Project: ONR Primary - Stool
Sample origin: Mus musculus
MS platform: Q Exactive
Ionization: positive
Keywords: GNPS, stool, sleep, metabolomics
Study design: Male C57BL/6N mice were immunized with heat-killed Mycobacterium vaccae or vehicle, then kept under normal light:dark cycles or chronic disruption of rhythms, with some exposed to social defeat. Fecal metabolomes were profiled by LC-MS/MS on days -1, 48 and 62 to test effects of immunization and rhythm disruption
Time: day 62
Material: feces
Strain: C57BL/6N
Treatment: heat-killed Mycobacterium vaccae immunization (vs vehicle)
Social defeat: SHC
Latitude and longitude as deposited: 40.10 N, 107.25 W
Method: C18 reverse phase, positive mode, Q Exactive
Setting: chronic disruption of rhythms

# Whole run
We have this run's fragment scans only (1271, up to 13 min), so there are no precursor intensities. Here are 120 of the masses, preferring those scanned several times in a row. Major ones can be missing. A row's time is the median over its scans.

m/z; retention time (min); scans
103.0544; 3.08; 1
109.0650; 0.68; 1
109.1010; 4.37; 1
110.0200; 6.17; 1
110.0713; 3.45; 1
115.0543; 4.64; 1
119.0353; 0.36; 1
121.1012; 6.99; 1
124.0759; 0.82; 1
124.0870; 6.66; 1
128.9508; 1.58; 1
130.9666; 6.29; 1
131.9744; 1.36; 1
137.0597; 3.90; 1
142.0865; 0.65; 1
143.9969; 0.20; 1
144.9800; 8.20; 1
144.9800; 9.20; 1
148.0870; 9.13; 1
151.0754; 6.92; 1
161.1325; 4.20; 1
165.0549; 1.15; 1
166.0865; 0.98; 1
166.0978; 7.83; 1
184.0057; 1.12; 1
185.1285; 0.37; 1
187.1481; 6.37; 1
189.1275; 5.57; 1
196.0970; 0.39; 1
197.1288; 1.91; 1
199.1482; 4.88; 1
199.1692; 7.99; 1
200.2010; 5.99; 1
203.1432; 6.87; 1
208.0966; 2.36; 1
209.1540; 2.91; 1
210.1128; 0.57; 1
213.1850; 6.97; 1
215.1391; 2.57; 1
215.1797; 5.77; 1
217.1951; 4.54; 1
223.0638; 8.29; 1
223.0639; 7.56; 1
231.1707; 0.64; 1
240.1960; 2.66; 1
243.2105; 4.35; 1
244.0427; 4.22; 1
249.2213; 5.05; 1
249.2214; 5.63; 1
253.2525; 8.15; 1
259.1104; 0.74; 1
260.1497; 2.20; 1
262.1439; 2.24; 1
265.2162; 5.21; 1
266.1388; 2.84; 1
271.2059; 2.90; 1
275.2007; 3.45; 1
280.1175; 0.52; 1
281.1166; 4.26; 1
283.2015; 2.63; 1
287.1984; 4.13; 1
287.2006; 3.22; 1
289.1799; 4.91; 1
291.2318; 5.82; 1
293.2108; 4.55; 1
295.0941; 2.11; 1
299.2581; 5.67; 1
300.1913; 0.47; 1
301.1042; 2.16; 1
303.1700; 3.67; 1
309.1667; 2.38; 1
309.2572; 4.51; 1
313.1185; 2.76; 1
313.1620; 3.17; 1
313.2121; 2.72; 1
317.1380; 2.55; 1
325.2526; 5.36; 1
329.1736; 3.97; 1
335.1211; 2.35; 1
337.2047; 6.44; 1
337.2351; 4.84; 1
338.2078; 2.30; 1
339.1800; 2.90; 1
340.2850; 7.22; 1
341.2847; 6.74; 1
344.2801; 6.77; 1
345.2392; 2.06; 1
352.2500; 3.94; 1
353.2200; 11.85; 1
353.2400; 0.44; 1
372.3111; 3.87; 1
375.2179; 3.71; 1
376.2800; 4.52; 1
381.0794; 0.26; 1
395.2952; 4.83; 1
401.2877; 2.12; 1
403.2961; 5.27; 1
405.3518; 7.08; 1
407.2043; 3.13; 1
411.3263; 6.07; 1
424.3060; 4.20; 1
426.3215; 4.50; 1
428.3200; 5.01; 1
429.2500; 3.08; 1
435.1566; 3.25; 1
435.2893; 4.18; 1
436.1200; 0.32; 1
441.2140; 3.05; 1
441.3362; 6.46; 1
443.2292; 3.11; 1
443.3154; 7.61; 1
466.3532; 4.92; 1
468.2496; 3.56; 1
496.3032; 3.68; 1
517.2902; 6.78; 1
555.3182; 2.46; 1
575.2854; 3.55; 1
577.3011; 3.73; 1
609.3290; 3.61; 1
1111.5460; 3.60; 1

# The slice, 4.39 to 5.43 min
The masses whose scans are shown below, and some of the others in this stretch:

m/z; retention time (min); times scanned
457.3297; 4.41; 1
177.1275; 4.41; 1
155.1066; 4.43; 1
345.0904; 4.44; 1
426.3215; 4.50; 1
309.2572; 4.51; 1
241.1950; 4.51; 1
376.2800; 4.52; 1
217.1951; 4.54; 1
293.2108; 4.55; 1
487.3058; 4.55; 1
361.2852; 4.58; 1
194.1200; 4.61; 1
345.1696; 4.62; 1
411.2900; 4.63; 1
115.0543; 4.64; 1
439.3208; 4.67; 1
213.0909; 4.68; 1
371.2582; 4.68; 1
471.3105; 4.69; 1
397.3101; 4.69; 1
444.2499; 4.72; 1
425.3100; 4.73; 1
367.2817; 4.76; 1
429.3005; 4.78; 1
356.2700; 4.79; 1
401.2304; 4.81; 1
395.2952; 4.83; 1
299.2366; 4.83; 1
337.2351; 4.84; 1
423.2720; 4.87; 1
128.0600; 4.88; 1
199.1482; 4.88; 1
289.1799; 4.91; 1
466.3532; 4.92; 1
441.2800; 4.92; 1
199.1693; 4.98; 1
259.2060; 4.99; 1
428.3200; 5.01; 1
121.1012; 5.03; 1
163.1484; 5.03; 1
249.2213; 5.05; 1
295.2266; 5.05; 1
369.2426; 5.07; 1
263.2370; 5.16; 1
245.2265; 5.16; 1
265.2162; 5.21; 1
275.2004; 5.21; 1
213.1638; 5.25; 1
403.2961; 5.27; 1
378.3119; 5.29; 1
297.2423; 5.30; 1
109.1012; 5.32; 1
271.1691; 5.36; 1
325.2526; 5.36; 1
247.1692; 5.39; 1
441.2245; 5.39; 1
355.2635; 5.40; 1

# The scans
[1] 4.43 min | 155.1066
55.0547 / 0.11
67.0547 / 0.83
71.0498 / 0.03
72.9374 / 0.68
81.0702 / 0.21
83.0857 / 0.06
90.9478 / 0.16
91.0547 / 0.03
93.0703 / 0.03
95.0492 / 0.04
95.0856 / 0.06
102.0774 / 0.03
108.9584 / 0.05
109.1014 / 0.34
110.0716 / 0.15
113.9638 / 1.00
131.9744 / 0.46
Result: Likely formula C9H14O2 ([M+H]+, ion C9H15O2+).

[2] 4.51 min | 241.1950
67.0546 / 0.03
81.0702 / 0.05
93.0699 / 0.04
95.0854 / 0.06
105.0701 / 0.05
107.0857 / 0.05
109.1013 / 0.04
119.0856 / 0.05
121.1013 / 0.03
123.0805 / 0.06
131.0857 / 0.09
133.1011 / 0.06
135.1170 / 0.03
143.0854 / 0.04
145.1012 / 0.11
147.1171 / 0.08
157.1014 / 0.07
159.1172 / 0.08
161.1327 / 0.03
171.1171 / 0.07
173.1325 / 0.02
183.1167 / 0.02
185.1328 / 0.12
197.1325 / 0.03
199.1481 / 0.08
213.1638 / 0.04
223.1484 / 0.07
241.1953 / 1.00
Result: Likely formula C18H28O2 ([M+H-2H2O]+, ion C18H25+).
Assigned peaks:
  67.0546 = C5H7+ loss of C13H18
  81.0702 = C6H9+ loss of C12H16
  93.0699 = C7H9+ loss of C11H16
  95.0854 = C7H11+ loss of C11H14
  105.0701 = C8H9+ loss of C10H16
  107.0857 = C8H11+ loss of C10H14
  109.1013 = C8H13+ loss of C10H12
  119.0856 = C9H11+ loss of C9H14
  121.1013 = C9H13+ loss of C9H12
  131.0857 = C10H11+ loss of C8H14
  133.1011 = C10H13+ loss of C8H12
  135.1170 = C10H15+ loss of C8H10
  143.0854 = C11H11+ loss of C7H14
  145.1012 = C11H13+ loss of C7H12
  147.1171 = C11H15+ loss of C7H10
  157.1014 = C12H13+ loss of C6H12
  159.1172 = C12H15+ loss of C6H10
  161.1327 = C12H17+ loss of C6H8
  171.1171 = C13H15+ loss of C5H10
  173.1325 = C13H17+ loss of C5H8
  183.1167 = C14H15+ loss of C4H10
  185.1328 = C14H17+ loss of C4H8
  197.1325 = C15H17+ loss of C3H8
  199.1481 = C15H19+ loss of C3H6
  213.1638 = C16H21+ loss of C2H4
  241.1953 = precursor
Structure candidates, most likely first:
  26% 19 norandrosterone, CC12CCC3C4CCC(O)CC4CCC3C1CCC2=O as [M+H-2H2O]+
  8% CC1=C2CCC3C4=C(CCC3C2CC1)CC(O)CC4 as [M+H-H2O]+
  3% CC12CCC3C4=C(CCCC4)CCC3C1CCC2=O as [M+H-H2O]+
  63% none of these

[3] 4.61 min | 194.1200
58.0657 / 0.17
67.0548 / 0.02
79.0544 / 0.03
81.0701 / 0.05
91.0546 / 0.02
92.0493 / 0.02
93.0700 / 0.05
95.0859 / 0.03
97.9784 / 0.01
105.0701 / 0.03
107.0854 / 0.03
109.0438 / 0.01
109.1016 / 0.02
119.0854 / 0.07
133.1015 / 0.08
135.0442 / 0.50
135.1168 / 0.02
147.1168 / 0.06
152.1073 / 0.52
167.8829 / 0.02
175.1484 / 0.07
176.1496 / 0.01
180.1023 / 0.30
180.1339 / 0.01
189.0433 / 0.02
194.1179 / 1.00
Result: Low-mass fragments fit 58.0657 C3H8N+.

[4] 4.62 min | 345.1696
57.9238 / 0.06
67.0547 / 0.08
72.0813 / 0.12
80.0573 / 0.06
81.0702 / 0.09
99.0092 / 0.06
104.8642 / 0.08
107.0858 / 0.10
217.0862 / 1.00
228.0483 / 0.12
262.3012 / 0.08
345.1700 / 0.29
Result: Likely formula C20H24O5 ([M+H]+, ion C20H25O5+). Likely class: Prenol lipids. A better scan would help confirm this.
Assigned peaks:
  67.0547 = C5H7+
  81.0702 = C6H9+
  107.0858 = C8H11+
  217.0862 = C13H13O3+ loss of C7H12O2
  345.1700 = precursor
Structure candidates for C20H24O5 [M+H]+, most likely first:
  17% CC(C(=O)O)c1ccc2c(c1)C(=O)CC1C(C)(C(=O)O)CCCC21C (in silico)
  5% CC1(C(=O)O)CCCC2(C)C3=C(CCC12)C(=O)C1=C(CC3)C(=O)OC1
  78% none of these

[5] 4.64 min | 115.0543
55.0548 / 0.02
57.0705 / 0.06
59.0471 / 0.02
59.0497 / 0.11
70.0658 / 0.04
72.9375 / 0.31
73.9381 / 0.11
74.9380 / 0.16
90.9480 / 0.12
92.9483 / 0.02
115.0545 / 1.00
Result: Unknown.

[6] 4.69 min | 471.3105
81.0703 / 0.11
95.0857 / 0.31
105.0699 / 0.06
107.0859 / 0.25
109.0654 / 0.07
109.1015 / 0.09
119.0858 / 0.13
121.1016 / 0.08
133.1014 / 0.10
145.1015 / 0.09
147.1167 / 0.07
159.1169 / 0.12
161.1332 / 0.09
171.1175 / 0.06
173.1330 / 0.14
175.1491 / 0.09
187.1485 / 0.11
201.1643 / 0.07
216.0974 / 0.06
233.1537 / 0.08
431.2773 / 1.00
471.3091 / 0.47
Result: Tentative composition C27H44NaO5+.
Assigned peaks:
  81.0703 = C6H9+
  95.0857 = C7H11+
  105.0699 = C8H9+
  107.0859 = C8H11+
  109.0654 = C7H9O+
  109.1015 = C8H13+
  119.0858 = C9H11+
  121.1016 = C9H13+
  133.1014 = C10H13+
  145.1015 = C11H13+
  147.1167 = C11H15+
  159.1169 = C12H15+
  161.1332 = C12H17+
  171.1175 = C13H15+
  173.1330 = C13H17+
  175.1491 = C13H19+
  187.1485 = C14H19+
  201.1643 = C15H21+
  233.1537 = C15H21O2+
  431.2773 = C24H40NaO5+ loss of C3H4
  471.3091 = precursor
Structure candidates for C27H44O5 [M+Na]+, most likely first:
  6% C=CCC1C(O)C2C(CC(O)C3(C)C(C(C)CCC(=O)O)CCC23)C2(C)CCC(O)CC12
  5% C=CCOC(=O)CCC(C)C1CCC2C3C(O)CC4CC(O)CCC4(C)C3CC(O)C12C
  89% none of these

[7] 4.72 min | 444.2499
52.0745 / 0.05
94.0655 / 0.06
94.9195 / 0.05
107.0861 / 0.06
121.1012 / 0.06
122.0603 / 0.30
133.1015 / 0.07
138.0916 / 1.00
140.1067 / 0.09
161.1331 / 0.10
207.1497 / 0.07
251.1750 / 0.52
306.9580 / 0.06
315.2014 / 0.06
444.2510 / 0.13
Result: Candidate ion formulas, none certain: C24H34N3O5+, score 0.78. The first would be C24H33N3O5 as [M+H]+. If C24H34N3O5+: fragment formulas: 251.1750 C14H23N2O2+, 207.1497 C12H19N2O+, 161.1331 C12H17+, 140.1067 C8H14NO+, 138.0916 C8H12NO+, 133.1015 C10H13+, 122.0603 C7H8NO+, 121.1012 C9H13+, 107.0861 C8H11+, 94.0655 C6H8N+.

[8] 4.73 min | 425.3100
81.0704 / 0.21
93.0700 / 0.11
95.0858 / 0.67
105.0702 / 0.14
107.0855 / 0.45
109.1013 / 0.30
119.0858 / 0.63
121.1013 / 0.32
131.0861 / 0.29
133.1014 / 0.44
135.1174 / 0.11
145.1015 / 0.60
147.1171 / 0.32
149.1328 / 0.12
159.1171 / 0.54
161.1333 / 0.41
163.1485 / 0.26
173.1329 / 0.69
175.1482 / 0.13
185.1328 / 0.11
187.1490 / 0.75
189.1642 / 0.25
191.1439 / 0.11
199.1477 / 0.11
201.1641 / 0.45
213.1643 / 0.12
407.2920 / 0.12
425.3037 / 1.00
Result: Low-mass fragments fit 173.1329 C13H17+, 163.1485 C12H19+, 161.1333 C12H17+, 159.1171 C12H15+, 149.1328 C11H17+, 147.1171 C11H15+, 145.1015 C11H13+, 135.1174 C10H15+, 133.1014 C10H13+, 131.0861 C10H11+, 121.1013 C9H13+, 119.0858 C9H11+, 109.1013 C8H13+, 107.0855 C8H11+, 105.0702 C8H9+, 95.0858 C7H11+, 93.0700 C7H9+, 81.0704 C6H9+. Candidate ion formulas, none certain: C21H45O8+, score 0.49.

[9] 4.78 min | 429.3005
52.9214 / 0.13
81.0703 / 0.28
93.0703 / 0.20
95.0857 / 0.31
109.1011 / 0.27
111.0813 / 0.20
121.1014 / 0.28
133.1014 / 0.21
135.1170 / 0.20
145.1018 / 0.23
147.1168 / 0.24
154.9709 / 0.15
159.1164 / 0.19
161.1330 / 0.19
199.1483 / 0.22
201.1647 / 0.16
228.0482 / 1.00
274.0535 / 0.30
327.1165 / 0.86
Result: Ion formula C27H41O4+; adduct and structure open.
Assigned peaks:
  81.0703 = C6H9+
  93.0703 = C7H9+
  95.0857 = C7H11+
  109.1011 = C8H13+
  111.0813 = C7H11O+
  121.1014 = C9H13+
  133.1014 = C10H13+
  135.1170 = C10H15+
  145.1018 = C11H13+
  147.1168 = C11H15+
  159.1164 = C12H15+
  161.1330 = C12H17+
  199.1483 = C15H19+
  201.1647 = C15H21+

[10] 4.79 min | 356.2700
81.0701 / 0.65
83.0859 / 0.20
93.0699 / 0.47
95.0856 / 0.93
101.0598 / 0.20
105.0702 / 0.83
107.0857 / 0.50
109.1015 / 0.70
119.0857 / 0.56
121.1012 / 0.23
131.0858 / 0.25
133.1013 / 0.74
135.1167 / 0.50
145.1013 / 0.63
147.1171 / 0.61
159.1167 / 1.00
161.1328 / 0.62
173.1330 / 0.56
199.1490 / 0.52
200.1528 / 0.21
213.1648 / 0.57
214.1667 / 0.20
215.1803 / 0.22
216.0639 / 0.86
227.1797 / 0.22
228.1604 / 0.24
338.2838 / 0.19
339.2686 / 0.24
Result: Low-mass fragments fit 173.1330 C13H17+, 161.1328 C12H17+, 159.1167 C12H15+, 147.1171 C11H15+, 145.1013 C11H13+, 135.1167 C10H15+, 133.1013 C10H13+, 131.0858 C10H11+, 121.1012 C9H13+, 119.0857 C9H11+, 109.1015 C8H13+, 107.0857 C8H11+, 105.0702 C8H9+, 101.0598 C5H9O2+, 95.0856 C7H11+, 93.0699 C7H9+, 83.0859 C6H11+, 81.0701 C6H9+.

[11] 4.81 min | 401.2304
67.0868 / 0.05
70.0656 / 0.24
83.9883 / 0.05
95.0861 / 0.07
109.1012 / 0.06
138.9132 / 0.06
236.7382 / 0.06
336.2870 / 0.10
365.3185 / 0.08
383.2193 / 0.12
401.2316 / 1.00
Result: Precursor loses H2O to 383.2193. Low-mass fragments fit 109.1012 C8H13+, 95.0861 C7H11+, 70.0656 C4H8N+. Often a marker: 70.0656 (proline immonium); isomers are possible.

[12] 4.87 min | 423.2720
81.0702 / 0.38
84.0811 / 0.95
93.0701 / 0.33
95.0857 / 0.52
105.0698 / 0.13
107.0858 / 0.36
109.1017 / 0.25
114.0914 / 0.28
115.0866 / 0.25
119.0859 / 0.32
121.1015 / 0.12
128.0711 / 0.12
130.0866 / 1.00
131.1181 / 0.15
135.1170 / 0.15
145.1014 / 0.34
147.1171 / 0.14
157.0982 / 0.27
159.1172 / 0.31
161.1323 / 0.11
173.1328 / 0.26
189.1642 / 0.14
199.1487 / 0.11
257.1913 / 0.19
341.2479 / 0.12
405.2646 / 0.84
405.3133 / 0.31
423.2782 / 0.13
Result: Low-mass fragments fit 173.1328 C13H17+, 161.1323 C12H17+, 159.1172 C12H15+, 147.1171 C11H15+, 145.1014 C11H13+, 135.1170 C10H15+, 131.1181 C6H15N2O+, 130.0866 C6H12NO2+, 128.0711 C6H10NO2+, 121.1015 C9H13+, 119.0859 C9H11+, 115.0866 C5H11N2O+, 114.0914 C6H12NO+, 109.1017 C8H13+, 107.0858 C8H11+, 105.0698 C8H9+, 95.0857 C7H11+, 93.0701 C7H9+, 84.0811 C5H10N+, 81.0702 C6H9+. Often a marker: 84.0811 (lysine or pipecolate immonium); isomers are possible.

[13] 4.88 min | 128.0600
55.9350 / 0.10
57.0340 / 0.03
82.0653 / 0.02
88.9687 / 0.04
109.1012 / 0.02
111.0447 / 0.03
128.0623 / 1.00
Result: Low-mass fragments fit 82.0653 C5H8N+, 57.0340 C3H5O+.

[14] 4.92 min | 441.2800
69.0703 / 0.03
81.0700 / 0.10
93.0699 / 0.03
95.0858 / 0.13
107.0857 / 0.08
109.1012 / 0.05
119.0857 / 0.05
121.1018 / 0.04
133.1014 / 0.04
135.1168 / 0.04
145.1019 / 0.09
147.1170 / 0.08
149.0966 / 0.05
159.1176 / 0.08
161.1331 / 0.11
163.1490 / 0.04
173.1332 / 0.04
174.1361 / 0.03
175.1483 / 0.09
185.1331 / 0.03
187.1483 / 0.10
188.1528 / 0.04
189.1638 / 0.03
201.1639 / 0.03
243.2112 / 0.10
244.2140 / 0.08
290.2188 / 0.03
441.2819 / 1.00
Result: Low-mass fragments fit 173.1332 C13H17+, 161.1331 C12H17+, 159.1176 C12H15+, 149.0966 C10H13O+, 147.1170 C11H15+, 145.1019 C11H13+, 135.1168 C10H15+, 133.1014 C10H13+, 121.1018 C9H13+, 119.0857 C9H11+, 109.1012 C8H13+, 107.0857 C8H11+, 95.0858 C7H11+, 93.0699 C7H9+, 81.0700 C6H9+, 69.0703 C5H9+.

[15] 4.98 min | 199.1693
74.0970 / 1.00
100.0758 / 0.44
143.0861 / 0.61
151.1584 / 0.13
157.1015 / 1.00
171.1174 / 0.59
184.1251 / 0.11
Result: Ion formula C12H23O2+; adduct and structure open. A better scan would help confirm this.

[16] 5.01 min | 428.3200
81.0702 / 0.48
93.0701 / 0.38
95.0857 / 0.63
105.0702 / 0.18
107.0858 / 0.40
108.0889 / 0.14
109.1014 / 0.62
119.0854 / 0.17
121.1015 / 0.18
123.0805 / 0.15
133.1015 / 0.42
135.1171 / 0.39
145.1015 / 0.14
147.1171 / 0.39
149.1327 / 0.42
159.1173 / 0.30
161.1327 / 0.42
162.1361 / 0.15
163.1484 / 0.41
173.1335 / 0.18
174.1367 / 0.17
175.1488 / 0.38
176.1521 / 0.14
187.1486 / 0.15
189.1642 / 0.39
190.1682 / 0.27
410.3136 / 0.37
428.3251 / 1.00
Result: Low-mass fragments fit 163.1484 C12H19+, 161.1327 C12H17+, 159.1173 C12H15+, 149.1327 C11H17+, 147.1171 C11H15+, 145.1015 C11H13+, 135.1171 C10H15+, 133.1015 C10H13+, 123.0805 C8H11O+, 121.1015 C9H13+, 119.0854 C9H11+, 109.1014 C8H13+, 107.0858 C8H11+, 105.0702 C8H9+, 95.0857 C7H11+, 93.0701 C7H9+, 81.0702 C6H9+. Candidate ion formulas, none certain: C24H46NO3S+, score 0.35.

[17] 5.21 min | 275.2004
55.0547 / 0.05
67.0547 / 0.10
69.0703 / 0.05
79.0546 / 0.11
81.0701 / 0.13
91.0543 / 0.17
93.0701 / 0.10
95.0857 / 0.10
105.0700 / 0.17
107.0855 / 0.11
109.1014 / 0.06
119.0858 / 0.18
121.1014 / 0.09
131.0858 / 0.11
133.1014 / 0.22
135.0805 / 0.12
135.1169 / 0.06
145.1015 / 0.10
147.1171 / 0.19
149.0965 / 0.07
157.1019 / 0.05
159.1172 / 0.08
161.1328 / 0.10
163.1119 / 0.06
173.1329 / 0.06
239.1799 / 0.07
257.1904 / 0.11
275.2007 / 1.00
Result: Ion formula C18H27O2+; adduct and structure open. Likely class: Fatty Acyls.
Assigned peaks:
  55.0547 = C4H7+
  67.0547 = C5H7+
  69.0703 = C5H9+
  79.0546 = C6H7+ loss of C12H20O2
  81.0701 = C6H9+ loss of C12H18O2
  91.0543 = C7H7+ loss of C11H20O2
  93.0701 = C7H9+ loss of C11H18O2
  95.0857 = C7H11+ loss of C11H16O2
  105.0700 = C8H9+ loss of C10H18O2
  107.0855 = C8H11+ loss of C10H16O2
  109.1014 = C8H13+ loss of C10H14O2
  119.0858 = C9H11+ loss of C9H16O2
  121.1014 = C9H13+ loss of C9H14O2
  131.0858 = C10H11+ loss of C8H16O2
  133.1014 = C10H13+ loss of C8H14O2
  135.0805 = C9H11O+ loss of C9H16O
  135.1169 = C10H15+ loss of C8H12O2
  145.1015 = C11H13+ loss of C7H14O2
  147.1171 = C11H15+ loss of C7H12O2
  149.0965 = C10H13O+ loss of C8H14O
  157.1019 = C12H13+ loss of C6H14O2
  159.1172 = C12H15+ loss of C6H12O2
  161.1328 = C12H17+ loss of C6H10O2
  163.1119 = C11H15O+ loss of C7H12O
  173.1329 = C13H17+ loss of C5H10O2
  239.1799 = C18H23+ loss of 2 H2O
  257.1904 = C18H25O+ loss of H2O
  275.2007 = precursor

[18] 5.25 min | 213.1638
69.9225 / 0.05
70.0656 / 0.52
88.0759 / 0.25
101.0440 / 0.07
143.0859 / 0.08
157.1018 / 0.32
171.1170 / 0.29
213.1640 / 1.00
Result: Precursor loses C3H6 to 171.1170, C4H8 to 157.1018. Low-mass fragments fit 171.1170 C13H15+, 157.1018 C12H13+, 143.0859 C11H11+.

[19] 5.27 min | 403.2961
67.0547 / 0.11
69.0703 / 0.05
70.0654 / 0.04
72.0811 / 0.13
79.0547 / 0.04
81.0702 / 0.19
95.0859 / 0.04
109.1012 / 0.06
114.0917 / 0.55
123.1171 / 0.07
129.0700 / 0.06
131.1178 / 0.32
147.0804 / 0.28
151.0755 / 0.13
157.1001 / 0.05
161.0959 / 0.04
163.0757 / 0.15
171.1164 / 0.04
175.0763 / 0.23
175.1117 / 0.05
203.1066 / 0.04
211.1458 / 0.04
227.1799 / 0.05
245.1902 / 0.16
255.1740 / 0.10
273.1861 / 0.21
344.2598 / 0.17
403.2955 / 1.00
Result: Tentative composition C24H39N2O3+.
Assigned peaks:
  67.0547 = C5H7+
  69.0703 = C5H9+
  70.0654 = C4H8N+
  72.0811 = C4H10N+
  79.0547 = C6H7+
  81.0702 = C6H9+
  95.0859 = C7H11+
  109.1012 = C8H13+
  114.0917 = C6H12NO+
  123.1171 = C9H15+
  129.0700 = C10H9+
  131.1178 = C6H15N2O+
  147.0804 = C10H11O+
  151.0755 = C9H11O2+
  161.0959 = C11H13O+
  163.0757 = C10H11O2+
  171.1164 = C13H15+
  175.0763 = C11H11O2+
  175.1117 = C12H15O+
  203.1066 = C13H15O2+
  227.1799 = C17H23+ loss of C7H16N2O3
  245.1902 = C17H25O+ loss of C7H14N2O2
  255.1740 = C18H23O+ loss of C6H16N2O2
  273.1861 = C18H25O2+ loss of C6H14N2O
  344.2598 = C22H34NO2+ loss of C2H5NO
  403.2955 = precursor

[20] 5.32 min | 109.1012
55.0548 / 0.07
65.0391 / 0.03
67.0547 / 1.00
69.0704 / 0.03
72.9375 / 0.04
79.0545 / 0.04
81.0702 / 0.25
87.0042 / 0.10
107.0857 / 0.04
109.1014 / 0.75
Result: Ion formula C8H13+; adduct and structure open.
Assigned peaks:
  55.0548 = C4H7+ loss of C4H6
  67.0547 = C5H7+ loss of C3H6
  79.0545 = C6H7+ loss of C2H6
  81.0702 = C6H9+ loss of C2H4
  109.1014 = precursor

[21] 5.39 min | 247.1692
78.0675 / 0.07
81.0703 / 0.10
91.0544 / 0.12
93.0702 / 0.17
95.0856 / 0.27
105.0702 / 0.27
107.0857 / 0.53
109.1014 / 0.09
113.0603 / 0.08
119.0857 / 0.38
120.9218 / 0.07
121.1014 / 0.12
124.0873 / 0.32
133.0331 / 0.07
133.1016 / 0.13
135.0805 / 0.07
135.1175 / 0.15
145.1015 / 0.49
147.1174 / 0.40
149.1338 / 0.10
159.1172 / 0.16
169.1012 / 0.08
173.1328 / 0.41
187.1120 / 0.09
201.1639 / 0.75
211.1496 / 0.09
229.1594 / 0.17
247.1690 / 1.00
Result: Ion formula C16H23O2+; adduct and structure open.
Assigned peaks:
  81.0703 = C6H9+ loss of C10H14O2
  91.0544 = C7H7+ loss of C9H16O2
  93.0702 = C7H9+ loss of C9H14O2
  95.0856 = C7H11+ loss of C9H12O2
  105.0702 = C8H9+ loss of C8H14O2
  107.0857 = C8H11+ loss of C8H12O2
  109.1014 = C8H13+ loss of C8H10O2
  113.0603 = C6H9O2+ loss of C10H14
  119.0857 = C9H11+ loss of C7H12O2
  121.1014 = C9H13+ loss of C7H10O2
  133.1016 = C10H13+ loss of C6H10O2
  135.0805 = C9H11O+ loss of C7H12O
  135.1175 = C10H15+ loss of C6H8O2
  145.1015 = C11H13+ loss of C5H10O2
  147.1174 = C11H15+ loss of C5H8O2
  159.1172 = C12H15+ loss of C4H8O2
  169.1012 = C13H13+
  173.1328 = C13H17+ loss of C3H6O2
  187.1120 = C13H15O+ loss of C3H8O
  201.1639 = C15H21+ loss of CH2O2
  229.1594 = C16H21O+ loss of H2O
  247.1690 = precursor

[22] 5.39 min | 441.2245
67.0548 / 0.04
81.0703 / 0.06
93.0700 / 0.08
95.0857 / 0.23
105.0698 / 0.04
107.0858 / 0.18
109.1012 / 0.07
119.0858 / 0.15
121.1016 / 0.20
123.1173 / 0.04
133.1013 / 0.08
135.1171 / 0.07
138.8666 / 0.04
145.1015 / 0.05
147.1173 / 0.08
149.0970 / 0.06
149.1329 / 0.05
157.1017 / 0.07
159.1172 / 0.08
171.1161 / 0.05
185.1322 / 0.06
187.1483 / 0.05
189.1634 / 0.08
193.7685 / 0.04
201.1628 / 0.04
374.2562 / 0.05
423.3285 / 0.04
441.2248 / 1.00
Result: Candidate ion formulas, none certain: C19H38O9P+, score 0.69. The first would be C19H37O9P as [M+H]+. If C19H38O9P+: fragments: 189.1634 C14H21+, 187.1483 C14H19+, 185.1322 C14H17+, 159.1172 C12H15+, 157.1017 C12H13+, 149.1329 C11H17+, 149.0970 C10H13O+, 147.1173 C11H15+, 145.1015 C11H13+, 135.1171 C10H15+, 133.1013 C10H13+, 123.1173 C9H15+, 121.1016 C9H13+, 119.0858 C9H11+, 109.1012 C8H13+, 107.0858 C8H11+, 105.0698 C8H9+, 95.0857 C7H11+, 93.0700 C7H9+, 81.0703 C6H9+, 67.0548 C5H7+.

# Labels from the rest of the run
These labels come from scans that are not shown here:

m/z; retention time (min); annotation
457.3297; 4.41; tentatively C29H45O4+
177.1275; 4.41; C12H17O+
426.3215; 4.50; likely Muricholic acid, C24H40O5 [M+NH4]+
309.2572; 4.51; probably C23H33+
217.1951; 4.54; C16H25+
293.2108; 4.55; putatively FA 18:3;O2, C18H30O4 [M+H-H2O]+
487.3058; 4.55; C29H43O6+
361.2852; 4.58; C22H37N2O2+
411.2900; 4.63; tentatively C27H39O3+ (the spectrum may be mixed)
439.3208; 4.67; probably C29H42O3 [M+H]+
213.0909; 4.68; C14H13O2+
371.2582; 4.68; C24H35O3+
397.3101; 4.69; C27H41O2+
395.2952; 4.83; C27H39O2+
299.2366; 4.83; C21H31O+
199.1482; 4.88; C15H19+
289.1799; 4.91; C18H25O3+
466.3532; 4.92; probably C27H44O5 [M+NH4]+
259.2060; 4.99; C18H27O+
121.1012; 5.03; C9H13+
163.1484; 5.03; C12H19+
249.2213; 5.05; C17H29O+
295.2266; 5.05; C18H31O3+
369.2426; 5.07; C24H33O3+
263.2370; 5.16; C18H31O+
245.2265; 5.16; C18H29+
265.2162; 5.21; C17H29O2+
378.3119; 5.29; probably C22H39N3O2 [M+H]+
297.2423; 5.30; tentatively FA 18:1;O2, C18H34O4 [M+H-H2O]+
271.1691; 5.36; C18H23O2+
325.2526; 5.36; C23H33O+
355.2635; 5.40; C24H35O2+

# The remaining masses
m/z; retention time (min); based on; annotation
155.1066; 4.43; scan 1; probably C9H14O2 [M+H]+
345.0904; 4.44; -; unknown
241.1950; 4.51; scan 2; probably C18H28O2 [M+H-2H2O]+
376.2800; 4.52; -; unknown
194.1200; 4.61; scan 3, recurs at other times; unknown (perhaps background, or a peak's tail)
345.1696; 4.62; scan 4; probably C20H24O5 [M+H]+
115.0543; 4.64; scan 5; unknown
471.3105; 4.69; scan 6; tentatively C27H44NaO5+
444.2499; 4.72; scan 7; unknown
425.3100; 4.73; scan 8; unknown
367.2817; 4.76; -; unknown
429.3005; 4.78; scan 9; C27H41O4+
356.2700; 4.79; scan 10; unknown
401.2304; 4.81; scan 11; unknown
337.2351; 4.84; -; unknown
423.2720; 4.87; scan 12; unknown
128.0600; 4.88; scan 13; unknown
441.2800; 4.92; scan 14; unknown
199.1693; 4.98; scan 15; probably C12H23O2+
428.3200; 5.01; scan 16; unknown
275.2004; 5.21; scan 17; C18H27O2+
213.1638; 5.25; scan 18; unknown
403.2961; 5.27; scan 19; tentatively C24H39N2O3+
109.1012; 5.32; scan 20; C8H13+
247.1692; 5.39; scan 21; C16H23O2+
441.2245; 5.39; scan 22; unknown